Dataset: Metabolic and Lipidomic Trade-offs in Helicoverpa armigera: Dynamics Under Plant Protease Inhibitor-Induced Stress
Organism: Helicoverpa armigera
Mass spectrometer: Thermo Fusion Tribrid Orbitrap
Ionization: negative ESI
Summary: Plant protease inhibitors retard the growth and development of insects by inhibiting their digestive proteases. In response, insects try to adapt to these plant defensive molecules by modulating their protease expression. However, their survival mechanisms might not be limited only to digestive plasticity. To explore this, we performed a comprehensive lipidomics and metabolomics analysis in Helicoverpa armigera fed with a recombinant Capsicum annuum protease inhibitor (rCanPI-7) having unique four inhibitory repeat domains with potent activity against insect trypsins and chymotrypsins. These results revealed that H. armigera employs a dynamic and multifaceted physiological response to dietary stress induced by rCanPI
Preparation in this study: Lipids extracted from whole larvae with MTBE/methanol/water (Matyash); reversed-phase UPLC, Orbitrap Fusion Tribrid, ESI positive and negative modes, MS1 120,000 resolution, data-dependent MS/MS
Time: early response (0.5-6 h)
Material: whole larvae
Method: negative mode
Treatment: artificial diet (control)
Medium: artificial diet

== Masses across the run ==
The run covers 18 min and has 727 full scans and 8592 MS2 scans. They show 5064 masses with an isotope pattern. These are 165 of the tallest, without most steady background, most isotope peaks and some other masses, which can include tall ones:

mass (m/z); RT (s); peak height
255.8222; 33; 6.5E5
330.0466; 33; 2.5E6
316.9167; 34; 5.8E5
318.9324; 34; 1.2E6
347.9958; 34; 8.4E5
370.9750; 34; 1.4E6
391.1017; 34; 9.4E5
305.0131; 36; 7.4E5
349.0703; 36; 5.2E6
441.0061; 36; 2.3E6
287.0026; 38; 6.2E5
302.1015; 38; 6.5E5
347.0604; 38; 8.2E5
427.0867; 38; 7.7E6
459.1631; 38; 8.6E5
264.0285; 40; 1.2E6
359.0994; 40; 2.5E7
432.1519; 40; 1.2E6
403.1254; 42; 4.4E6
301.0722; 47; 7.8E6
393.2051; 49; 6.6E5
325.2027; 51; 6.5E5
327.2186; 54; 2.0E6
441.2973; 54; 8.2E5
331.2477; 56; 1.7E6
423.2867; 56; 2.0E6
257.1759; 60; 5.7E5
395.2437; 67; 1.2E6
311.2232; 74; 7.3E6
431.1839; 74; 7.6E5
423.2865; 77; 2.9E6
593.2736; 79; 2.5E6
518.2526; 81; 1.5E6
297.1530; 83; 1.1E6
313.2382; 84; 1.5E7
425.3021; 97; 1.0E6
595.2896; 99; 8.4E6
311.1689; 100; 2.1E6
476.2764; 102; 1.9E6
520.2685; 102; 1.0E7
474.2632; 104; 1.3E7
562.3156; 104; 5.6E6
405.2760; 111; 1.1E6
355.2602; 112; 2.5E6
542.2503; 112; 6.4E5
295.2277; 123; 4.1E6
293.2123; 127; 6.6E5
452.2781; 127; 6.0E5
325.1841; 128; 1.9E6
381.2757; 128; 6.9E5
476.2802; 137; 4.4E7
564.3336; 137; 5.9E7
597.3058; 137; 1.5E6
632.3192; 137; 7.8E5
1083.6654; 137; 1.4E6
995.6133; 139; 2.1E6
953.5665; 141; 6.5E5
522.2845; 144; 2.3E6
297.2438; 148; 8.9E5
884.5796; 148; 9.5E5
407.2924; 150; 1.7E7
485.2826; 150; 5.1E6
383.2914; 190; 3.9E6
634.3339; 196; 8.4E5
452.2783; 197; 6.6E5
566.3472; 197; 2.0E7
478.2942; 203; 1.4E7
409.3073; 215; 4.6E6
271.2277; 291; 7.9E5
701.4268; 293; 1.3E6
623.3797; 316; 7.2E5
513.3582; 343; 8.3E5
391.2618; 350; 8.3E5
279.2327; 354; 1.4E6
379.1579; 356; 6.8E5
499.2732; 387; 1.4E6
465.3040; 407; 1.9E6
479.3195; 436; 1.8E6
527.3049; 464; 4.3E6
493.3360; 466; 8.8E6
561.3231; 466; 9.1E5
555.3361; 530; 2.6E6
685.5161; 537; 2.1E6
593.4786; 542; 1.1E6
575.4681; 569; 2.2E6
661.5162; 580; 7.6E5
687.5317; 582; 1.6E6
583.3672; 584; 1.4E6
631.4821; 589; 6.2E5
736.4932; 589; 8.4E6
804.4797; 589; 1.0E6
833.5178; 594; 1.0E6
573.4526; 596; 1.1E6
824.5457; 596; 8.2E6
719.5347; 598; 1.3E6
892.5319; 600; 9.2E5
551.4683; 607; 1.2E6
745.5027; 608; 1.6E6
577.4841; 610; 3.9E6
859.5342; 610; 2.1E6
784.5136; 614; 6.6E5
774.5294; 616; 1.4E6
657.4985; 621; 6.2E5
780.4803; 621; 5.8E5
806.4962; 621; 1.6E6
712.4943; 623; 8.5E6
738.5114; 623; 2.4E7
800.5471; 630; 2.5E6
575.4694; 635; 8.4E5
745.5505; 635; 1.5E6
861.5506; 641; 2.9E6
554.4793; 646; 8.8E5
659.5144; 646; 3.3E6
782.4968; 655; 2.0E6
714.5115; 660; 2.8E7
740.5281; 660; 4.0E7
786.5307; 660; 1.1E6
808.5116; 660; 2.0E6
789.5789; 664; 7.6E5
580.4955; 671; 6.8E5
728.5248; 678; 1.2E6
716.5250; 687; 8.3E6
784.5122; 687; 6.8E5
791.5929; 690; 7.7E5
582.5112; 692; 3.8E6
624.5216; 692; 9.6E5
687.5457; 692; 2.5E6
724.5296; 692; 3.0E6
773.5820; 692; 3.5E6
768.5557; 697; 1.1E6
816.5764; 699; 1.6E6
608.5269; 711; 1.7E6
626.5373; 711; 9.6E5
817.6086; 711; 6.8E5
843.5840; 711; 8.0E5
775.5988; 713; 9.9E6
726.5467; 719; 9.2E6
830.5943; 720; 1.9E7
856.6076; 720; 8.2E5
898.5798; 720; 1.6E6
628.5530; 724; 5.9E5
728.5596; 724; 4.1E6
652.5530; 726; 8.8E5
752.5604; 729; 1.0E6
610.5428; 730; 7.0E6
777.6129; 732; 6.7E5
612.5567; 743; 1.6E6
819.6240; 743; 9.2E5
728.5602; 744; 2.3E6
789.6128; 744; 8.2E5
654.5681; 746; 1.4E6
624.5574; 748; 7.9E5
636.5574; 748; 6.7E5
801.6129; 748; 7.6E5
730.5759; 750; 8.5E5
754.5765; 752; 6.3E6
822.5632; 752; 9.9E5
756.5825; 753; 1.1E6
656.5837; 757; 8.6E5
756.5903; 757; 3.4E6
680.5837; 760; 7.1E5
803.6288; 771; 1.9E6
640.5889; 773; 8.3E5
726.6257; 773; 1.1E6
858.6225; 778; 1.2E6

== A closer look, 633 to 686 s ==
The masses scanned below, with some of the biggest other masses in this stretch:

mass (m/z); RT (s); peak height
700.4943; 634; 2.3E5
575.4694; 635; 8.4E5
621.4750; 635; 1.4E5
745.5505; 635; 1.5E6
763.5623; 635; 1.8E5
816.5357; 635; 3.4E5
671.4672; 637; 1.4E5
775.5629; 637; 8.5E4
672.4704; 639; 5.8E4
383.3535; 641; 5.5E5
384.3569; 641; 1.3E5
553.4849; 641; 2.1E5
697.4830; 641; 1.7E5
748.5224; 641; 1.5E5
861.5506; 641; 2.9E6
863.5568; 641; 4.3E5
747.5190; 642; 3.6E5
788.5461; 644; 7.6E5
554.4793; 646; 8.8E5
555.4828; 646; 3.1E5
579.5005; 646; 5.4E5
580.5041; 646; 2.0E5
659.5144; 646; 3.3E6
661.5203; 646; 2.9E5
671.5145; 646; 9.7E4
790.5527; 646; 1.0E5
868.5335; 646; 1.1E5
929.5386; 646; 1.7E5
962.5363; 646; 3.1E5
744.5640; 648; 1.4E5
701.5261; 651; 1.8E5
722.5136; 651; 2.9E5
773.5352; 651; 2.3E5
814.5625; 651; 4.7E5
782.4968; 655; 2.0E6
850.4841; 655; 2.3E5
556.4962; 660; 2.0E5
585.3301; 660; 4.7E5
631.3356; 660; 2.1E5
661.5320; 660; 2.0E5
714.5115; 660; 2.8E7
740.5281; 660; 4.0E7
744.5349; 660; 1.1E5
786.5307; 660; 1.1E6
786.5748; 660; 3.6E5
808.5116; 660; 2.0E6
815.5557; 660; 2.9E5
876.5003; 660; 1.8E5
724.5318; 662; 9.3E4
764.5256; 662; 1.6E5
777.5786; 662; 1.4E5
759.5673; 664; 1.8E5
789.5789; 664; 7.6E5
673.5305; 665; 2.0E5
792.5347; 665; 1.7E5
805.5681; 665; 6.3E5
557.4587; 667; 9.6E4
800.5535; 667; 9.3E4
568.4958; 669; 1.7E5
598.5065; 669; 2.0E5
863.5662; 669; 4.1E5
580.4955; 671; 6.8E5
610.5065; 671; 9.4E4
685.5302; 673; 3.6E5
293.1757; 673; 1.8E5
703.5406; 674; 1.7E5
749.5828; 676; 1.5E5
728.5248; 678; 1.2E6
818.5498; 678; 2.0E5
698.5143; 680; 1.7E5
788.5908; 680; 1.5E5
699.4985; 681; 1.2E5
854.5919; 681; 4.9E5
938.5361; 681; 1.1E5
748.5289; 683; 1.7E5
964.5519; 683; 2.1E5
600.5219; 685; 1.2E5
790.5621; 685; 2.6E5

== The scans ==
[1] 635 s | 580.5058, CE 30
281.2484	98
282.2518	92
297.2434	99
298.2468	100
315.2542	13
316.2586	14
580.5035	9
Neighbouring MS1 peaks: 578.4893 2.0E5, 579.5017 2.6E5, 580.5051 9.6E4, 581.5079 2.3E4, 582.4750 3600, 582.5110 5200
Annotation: Best ion formula, uncertain: C36H67O5-. What was isolated is the M+1 isotope of that ion.

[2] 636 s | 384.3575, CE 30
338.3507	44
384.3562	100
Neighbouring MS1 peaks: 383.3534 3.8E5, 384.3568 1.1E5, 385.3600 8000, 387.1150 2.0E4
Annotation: Composition C24H47O3-; not identified further. What was isolated is the M+1 isotope of that ion.

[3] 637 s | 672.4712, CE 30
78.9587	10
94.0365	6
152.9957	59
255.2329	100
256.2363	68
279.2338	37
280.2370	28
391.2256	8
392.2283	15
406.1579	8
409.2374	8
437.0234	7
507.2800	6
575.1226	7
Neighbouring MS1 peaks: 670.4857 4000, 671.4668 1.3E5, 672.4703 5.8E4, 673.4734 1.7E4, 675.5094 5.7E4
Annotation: Tentatively the lipid PA 34:2 (C37H69O8P, [M-H]-). What was isolated is the M+1 isotope of that ion.

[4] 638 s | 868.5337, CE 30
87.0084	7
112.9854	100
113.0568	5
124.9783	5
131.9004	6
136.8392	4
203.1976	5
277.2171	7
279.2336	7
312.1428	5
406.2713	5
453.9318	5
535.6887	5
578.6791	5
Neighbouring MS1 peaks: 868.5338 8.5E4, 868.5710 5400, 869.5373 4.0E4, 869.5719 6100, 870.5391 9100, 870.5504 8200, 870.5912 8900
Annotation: Best ion formula, uncertain: C46H79NO12P-. A better scan would help confirm this. Much of the strong signal is not assigned to this ion.

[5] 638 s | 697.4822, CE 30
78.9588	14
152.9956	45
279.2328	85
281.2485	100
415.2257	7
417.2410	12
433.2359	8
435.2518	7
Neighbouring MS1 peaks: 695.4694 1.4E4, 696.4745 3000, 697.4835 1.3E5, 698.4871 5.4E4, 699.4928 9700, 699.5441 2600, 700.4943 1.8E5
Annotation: Fragments are those of a phosphatidic acid. Mass fits PA 18:1_18:2, C39H71O8P, as [M-H]-.
Fragment ions:
  78.9588 O3P-
  152.9956 C3H6O5P-
  279.2328 C18H31O2-
  281.2485 C18H33O2-
  415.2257 C21H36O6P-
  417.2410 C21H38O6P-
  433.2359 C21H38O7P-
  435.2518 C21H40O7P-

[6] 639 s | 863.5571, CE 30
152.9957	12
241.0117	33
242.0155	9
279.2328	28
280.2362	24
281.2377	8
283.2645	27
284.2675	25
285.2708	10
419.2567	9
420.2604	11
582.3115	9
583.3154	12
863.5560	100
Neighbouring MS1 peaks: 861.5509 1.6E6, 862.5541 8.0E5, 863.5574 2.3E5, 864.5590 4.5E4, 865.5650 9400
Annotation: Probably PI 36:2, C45H83O13P, as [M-H]-. What was isolated is the M+2 isotope of that ion.

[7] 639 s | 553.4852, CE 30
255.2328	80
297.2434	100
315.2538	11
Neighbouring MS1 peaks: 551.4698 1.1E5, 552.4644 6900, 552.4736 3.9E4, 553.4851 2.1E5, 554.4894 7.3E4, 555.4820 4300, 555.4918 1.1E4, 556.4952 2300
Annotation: Composition C34H65O5-; not identified further. Likely class: Fatty Acyls.
Fragment ions:
  255.2328 C16H31O2-
  297.2434 C18H33O3-
  315.2538 C18H35O4-

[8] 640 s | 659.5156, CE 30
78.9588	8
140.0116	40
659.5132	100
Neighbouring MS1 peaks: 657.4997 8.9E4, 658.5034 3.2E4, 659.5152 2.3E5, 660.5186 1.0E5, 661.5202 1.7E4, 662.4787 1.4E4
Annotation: Probably PE-Cer 34:1;O2, C36H73N2O6P, as [M-H]-.
Fragment ions:
  78.9588 O3P-
  140.0116 C2H7NO4P-
  659.5132 C36H72N2O6P- precursor

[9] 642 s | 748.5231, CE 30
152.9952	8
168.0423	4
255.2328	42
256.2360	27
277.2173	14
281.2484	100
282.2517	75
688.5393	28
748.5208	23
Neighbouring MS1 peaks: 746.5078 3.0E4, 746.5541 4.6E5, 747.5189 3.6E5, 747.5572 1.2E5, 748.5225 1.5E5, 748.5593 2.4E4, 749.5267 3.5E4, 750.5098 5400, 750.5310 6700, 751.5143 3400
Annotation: Best ion formula, uncertain: C40H76O10P-.

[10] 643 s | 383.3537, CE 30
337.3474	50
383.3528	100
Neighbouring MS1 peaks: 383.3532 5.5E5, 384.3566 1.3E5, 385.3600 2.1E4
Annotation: Composition C24H47O3-; not identified further. Likely class: Fatty Acyls.
Fragment ions:
  337.3474 C23H45O- loss of CH2O2
  383.3528 C24H47O3- precursor

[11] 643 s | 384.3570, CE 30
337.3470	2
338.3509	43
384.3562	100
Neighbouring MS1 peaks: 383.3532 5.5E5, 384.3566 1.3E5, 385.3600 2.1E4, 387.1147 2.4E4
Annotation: Composition C24H47O3-; not identified further. What was isolated is the M+1 isotope of that ion.

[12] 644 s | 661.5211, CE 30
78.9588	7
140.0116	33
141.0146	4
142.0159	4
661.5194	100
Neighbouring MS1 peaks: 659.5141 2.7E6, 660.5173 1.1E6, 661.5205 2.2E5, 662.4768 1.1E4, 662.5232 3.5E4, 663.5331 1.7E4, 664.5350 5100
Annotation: Probably PE-Cer 34:1;O2, C36H73N2O6P, as [M-H]-. What was isolated is the M+2 isotope of that ion.

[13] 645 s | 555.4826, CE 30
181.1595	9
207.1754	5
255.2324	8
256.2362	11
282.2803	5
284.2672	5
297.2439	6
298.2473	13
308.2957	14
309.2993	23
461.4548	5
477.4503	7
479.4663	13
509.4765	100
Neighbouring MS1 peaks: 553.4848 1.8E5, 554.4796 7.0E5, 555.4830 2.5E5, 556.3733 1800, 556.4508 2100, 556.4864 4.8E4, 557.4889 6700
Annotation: Composition C33H64NO5-; not identified further. What was isolated is the M+1 isotope of that ion.

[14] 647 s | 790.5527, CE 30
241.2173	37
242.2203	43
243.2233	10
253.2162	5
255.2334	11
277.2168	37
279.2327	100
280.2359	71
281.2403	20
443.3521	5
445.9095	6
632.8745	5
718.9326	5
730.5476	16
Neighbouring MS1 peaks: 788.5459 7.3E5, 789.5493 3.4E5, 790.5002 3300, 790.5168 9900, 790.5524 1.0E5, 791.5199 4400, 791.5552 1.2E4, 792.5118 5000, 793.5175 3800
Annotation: Best ion formula, uncertain: C42H79NO10P-.

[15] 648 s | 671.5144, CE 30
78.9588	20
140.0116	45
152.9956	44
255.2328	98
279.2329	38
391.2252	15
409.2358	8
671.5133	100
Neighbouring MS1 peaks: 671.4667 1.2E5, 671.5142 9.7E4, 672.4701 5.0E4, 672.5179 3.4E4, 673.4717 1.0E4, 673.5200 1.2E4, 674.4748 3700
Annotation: Ion C37H72N2O6P-, likely [M-H]- of C37H73N2O6P; structure open. The spectrum may be mixed.
Fragment ions:
  78.9588 O3P-
  140.0116 C2H7NO4P-
  152.9956 C3H6O5P-
  255.2328 C16H31O2-
  279.2329 C18H31O2-
  391.2252 C19H36O6P-
  671.5133 C37H72N2O6P- precursor

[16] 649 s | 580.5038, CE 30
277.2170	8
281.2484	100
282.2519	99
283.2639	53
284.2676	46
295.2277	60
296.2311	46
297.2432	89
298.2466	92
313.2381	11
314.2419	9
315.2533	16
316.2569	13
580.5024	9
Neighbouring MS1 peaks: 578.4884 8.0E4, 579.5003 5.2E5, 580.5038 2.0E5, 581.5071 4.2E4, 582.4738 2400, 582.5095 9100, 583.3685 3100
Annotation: Best ion formula, uncertain: C36H67O5-. Likely class: Fatty Acyls. What was isolated is the M+1 isotope of that ion.

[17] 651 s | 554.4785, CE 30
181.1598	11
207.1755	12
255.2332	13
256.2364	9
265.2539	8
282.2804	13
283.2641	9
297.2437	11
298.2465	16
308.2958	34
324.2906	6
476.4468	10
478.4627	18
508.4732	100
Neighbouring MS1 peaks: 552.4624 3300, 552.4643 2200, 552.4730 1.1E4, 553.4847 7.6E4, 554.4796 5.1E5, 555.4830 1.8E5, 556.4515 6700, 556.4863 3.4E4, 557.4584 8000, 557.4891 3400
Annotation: Composition C33H64NO5-; not identified further. Likely class: Sphingolipids.
Fragment ions:
  181.1598 C12H21O-
  207.1755 C14H23O-
  255.2332 C16H31O2-
  265.2539 C18H33O-
  282.2804 C18H36NO-
  283.2641 C18H35O2-
  297.2437 C18H33O3-
  308.2958 C20H38NO-
  324.2906 C20H38NO2-
  476.4468 C31H58NO2- loss of C2H6O3
  478.4627 C31H60NO2- loss of C2H4O3
  508.4732 C32H62NO3- loss of CH2O2

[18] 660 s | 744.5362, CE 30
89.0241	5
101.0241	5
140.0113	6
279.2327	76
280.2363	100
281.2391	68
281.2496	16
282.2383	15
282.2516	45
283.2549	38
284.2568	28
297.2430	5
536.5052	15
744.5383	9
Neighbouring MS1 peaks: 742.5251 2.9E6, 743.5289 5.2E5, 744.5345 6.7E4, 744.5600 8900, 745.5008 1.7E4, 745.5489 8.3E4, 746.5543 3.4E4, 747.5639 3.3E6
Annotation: No confident formula. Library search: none.

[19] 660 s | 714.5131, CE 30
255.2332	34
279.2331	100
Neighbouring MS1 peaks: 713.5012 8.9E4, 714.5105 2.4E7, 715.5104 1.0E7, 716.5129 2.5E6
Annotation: Ion C39H73NO8P-, likely [M-H]- of C39H74NO8P; structure open. Likely class: Glycerophospholipids.
Fragment ions:
  255.2332 C16H31O2-
  279.2331 C18H31O2-

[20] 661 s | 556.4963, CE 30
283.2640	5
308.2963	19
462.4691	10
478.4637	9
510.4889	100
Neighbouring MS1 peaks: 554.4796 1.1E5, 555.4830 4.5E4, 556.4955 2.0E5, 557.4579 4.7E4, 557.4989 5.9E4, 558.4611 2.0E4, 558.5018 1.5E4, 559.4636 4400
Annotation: Composition C33H66NO5-; not identified further. Likely class: Sphingolipids.
Fragment ions:
  283.2640 C18H35O2-
  308.2963 C20H38NO-
  462.4691 C31H60NO- loss of C2H6O4
  478.4637 C31H60NO2- loss of C2H6O3
  510.4889 C32H64NO3- loss of CH2O2

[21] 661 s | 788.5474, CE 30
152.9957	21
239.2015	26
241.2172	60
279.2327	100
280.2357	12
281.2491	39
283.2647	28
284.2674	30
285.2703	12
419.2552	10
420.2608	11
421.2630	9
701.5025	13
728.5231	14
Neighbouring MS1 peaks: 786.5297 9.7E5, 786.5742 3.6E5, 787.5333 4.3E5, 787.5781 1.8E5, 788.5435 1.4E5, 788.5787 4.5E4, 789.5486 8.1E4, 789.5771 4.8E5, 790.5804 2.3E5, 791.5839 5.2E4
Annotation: [M+HCOO]- of PC 33:2, C41H78NO8P (rule-based lipid annotation).
Fragment ions:
  152.9957 C3H6O5P-
  239.2015 C15H27O2-
  241.2172 C15H29O2-
  279.2327 C18H31O2-
  281.2491 C18H33O2-
  283.2647 C18H35O2-
  419.2552 C21H40O6P-
  728.5231 C40H75NO8P- loss of C2H4O2

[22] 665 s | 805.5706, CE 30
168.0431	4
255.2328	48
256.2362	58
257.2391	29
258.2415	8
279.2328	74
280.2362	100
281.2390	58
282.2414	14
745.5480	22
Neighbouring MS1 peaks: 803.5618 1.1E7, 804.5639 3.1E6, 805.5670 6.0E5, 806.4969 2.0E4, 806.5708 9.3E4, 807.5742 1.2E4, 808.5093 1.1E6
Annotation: Composition C42H82N2O10P-; not identified further. This ion alone may not settle the call.
Fragment ions:
  168.0431 C4H11NO4P-
  255.2328 C16H31O2-
  279.2328 C18H31O2-
  745.5480 C40H78N2O8P- loss of C2H4O2

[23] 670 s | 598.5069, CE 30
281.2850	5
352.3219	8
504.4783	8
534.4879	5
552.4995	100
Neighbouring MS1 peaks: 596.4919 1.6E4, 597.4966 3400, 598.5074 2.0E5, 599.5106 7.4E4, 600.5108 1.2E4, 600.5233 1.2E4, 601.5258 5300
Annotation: Composition C35H68NO6-; not identified further.
Fragment ions:
  281.2850 C19H37O-
  352.3219 C22H42NO2-
  504.4783 C33H62NO2- loss of C2H6O4
  534.4879 C34H64NO3- loss of CH2O2 + H2O
  552.4995 C34H66NO4- loss of CH2O2

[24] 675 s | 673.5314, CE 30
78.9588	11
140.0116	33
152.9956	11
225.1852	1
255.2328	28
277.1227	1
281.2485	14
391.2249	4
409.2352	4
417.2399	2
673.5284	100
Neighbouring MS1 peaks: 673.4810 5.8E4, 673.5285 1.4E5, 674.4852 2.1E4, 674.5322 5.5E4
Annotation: Tentatively the lipid PE-Cer 35:1;O2 (C37H75N2O6P, [M-H]-).
Fragment ions:
  78.9588 O3P-
  140.0116 C2H7NO4P-
  152.9956 C3H6O5P-
  225.1852 C14H25O2-
  255.2328 C16H31O2-
  281.2485 C18H33O2-
  391.2249 C19H36O6P-
  417.2399 C21H38O6P-
  673.5284 C37H74N2O6P- precursor

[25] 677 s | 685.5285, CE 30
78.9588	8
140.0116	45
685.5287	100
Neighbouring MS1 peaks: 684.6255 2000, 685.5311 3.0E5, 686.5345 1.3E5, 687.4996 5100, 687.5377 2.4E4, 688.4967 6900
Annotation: Tentatively the lipid PE-Cer 36:2;O2 (C38H75N2O6P, [M-H]-).
Fragment ions:
  78.9588 O3P-
  140.0116 C2H7NO4P-
  685.5287 C38H74N2O6P- precursor

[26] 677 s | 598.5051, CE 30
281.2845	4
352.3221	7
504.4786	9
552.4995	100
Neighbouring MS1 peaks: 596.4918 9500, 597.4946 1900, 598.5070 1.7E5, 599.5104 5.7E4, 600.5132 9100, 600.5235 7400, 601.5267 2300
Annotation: Composition C35H68NO6-; not identified further.
Fragment ions:
  281.2845 C19H37O-
  352.3221 C22H42NO2-
  504.4786 C33H62NO2- loss of C2H6O4
  552.4995 C34H66NO4- loss of CH2O2

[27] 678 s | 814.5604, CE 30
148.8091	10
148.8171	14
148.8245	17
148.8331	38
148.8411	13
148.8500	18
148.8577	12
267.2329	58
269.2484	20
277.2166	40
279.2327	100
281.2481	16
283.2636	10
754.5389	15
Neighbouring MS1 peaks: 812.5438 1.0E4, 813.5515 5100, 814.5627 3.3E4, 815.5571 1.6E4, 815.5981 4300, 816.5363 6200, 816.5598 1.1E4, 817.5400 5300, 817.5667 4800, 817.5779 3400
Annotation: Lipid: PC 35:3 (C43H80NO8P, [M+HCOO]-).
Fragment ions:
  267.2329 C17H31O2-
  269.2484 C17H33O2-
  277.2166 C18H29O2-
  279.2327 C18H31O2-
  281.2481 C18H33O2-
  283.2636 C18H35O2-
  754.5389 C42H77NO8P- loss of C2H4O2

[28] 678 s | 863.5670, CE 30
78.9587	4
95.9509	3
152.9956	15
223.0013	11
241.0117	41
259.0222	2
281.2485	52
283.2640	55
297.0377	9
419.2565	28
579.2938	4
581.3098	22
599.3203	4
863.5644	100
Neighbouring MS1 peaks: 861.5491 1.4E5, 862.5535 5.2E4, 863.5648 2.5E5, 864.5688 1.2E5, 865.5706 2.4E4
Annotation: Fragments are those of a phosphatidylinositol. Mass fits PI 18:0_18:1, C45H85O13P, as [M-H]-. Double-bond positions are not determined.
Fragment ions:
  78.9587 O3P-
  152.9956 C3H6O5P-
  223.0013 C6H8O7P-
  241.0117 C6H10O8P-
  259.0222 C6H12O9P-
  281.2485 C18H33O2-
  283.2640 C18H35O2-
  297.0377 C9H14O9P-
  419.2565 C21H40O6P-
  579.2938 C27H48O11P-
  581.3098 C27H50O11P-
  599.3203 C27H52O12P-
  863.5644 C45H84O13P- precursor

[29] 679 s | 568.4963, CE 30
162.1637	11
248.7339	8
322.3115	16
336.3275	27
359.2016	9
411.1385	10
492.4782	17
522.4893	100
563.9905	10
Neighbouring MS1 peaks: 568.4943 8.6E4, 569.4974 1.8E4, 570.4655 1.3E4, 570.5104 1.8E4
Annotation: Composition C34H66NO5-; not identified further. Likely class: Sphingolipids.
Fragment ions:
  322.3115 C21H40NO-
  336.3275 C22H42NO-
  492.4782 C32H62NO2- loss of C2H4O3
  522.4893 C33H64NO3- loss of CH2O2

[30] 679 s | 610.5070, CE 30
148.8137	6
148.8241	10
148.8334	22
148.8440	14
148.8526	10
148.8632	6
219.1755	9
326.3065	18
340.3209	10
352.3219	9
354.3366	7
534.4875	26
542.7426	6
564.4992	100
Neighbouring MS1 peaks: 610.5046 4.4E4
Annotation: Composition C36H68NO6-; not identified further.
Fragment ions:
  219.1755 C15H23O-
  326.3065 C20H40NO2-
  340.3209 C21H42NO2-
  352.3219 C22H42NO2-
  354.3366 C22H44NO2-
  534.4875 C34H64NO3- loss of C2H4O3
  564.4992 C35H66NO4- loss of CH2O2

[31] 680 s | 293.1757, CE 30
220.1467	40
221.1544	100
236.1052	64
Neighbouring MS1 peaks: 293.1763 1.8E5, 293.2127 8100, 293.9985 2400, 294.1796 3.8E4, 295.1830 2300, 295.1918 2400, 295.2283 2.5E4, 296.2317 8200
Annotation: Formula only (level 4): ion C17H25O4-; adduct uncertain.
Fragment ions:
  220.1467 C14H20O2-•
  221.1544 C14H21O2- loss of C3H4O2
  236.1052 C13H16O4-•

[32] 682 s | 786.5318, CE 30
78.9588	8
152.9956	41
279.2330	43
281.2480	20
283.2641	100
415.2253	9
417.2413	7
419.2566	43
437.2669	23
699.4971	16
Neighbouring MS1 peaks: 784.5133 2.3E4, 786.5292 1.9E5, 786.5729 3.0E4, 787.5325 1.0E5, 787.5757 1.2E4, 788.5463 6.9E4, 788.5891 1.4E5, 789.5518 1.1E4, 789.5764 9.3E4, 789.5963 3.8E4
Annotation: [M-H]- of PS 36:2, C42H78NO10P (rule-based lipid annotation).
Fragment ions:
  78.9588 O3P-
  152.9956 C3H6O5P-
  279.2330 C18H31O2-
  281.2480 C18H33O2-
  283.2641 C18H35O2-
  415.2253 C21H36O6P-
  419.2566 C21H40O6P-
  437.2669 C21H42O7P-
  699.4971 C39H72O8P- loss of C3H5NO2

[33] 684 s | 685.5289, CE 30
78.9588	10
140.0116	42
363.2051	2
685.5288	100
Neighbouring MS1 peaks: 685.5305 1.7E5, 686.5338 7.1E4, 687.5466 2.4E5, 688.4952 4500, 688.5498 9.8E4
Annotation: Ion C38H74N2O6P-, likely [M-H]- of C38H75N2O6P; structure open. Likely class: Organic phosphoric acids and derivatives.
Fragment ions:
  78.9588 O3P-
  140.0116 C2H7NO4P-
  363.2051 C16H32N2O5P-
  685.5288 C38H74N2O6P- precursor

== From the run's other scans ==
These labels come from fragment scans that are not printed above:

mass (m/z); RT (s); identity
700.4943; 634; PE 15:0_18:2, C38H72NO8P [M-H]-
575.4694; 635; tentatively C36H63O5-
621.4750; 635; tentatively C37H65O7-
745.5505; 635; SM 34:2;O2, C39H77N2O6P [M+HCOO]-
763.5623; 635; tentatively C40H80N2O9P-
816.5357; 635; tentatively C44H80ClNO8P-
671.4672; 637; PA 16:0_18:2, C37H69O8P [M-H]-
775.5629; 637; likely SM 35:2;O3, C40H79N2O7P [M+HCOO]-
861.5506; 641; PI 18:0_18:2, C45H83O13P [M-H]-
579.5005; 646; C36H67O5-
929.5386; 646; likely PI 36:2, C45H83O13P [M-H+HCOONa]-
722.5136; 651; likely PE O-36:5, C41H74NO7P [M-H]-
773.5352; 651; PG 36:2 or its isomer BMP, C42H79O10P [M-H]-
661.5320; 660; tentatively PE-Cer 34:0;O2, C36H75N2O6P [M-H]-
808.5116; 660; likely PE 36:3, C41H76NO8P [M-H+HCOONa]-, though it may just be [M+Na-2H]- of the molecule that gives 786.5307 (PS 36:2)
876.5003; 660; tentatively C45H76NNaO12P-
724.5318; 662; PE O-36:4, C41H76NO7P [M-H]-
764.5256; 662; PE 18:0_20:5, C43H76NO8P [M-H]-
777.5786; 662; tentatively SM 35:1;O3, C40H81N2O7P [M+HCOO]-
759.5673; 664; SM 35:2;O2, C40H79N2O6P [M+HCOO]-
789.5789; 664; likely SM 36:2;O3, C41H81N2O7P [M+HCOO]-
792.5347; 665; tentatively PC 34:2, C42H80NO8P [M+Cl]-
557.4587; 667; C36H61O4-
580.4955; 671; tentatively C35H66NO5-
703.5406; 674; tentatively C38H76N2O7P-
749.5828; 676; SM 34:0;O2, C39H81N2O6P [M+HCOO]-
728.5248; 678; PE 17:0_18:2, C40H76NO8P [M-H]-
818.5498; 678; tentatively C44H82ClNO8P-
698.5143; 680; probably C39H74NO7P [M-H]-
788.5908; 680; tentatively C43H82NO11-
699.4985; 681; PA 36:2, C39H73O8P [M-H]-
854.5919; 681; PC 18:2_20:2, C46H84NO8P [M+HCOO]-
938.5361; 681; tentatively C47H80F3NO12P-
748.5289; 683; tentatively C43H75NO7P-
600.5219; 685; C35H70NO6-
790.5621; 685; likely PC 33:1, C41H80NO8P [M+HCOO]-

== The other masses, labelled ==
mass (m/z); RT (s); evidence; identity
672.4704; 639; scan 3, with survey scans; probably an isotope peak of 671.4672
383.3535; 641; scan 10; C24H47O3-
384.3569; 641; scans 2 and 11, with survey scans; probably an isotope peak of 383.3535
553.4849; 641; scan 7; C34H65O5-
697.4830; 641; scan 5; PA 18:1_18:2, C39H71O8P [M-H]-
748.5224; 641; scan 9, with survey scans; probably an isotope peak of 747.5190
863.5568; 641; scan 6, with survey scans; probably an isotope peak of 861.5506
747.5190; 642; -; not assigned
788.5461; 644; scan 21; PC 33:2, C41H78NO8P [M+HCOO]-
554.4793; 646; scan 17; C33H64NO5-
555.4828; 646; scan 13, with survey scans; probably an isotope peak of 554.4793
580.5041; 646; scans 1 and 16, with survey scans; probably an isotope peak of 579.5005
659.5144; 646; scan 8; likely PE-Cer 34:1;O2, C36H73N2O6P [M-H]-
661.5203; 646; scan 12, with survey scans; probably an isotope peak of 659.5144
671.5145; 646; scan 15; probably C37H73N2O6P [M-H]- (the spectrum may be mixed)
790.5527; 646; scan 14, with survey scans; probably an isotope peak of 788.5461
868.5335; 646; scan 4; tentatively C46H79NO12P- (the spectrum may be mixed)
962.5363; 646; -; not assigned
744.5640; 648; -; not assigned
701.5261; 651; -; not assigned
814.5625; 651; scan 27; PC 35:3, C43H80NO8P [M+HCOO]-
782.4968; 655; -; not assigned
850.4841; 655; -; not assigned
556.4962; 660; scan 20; C33H66NO5-
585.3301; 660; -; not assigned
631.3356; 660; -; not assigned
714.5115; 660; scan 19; probably C39H74NO8P [M-H]-
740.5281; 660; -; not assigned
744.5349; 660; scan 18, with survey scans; probably an isotope peak of 740.5281
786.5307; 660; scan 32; PS 36:2, C42H78NO10P [M-H]-
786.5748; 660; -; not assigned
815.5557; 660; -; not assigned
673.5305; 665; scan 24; tentatively PE-Cer 35:1;O2, C37H75N2O6P [M-H]-
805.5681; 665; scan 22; probably C42H82N2O10P-
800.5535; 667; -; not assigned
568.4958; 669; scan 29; C34H66NO5-
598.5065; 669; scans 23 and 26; C35H68NO6-
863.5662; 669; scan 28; PI 18:0_18:1, C45H85O13P [M-H]-
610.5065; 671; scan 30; C36H68NO6-
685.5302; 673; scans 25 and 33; tentatively PE-Cer 36:2;O2, C38H75N2O6P [M-H]-
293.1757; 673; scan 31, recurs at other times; C17H25O4- (perhaps background, or a peak's tail)
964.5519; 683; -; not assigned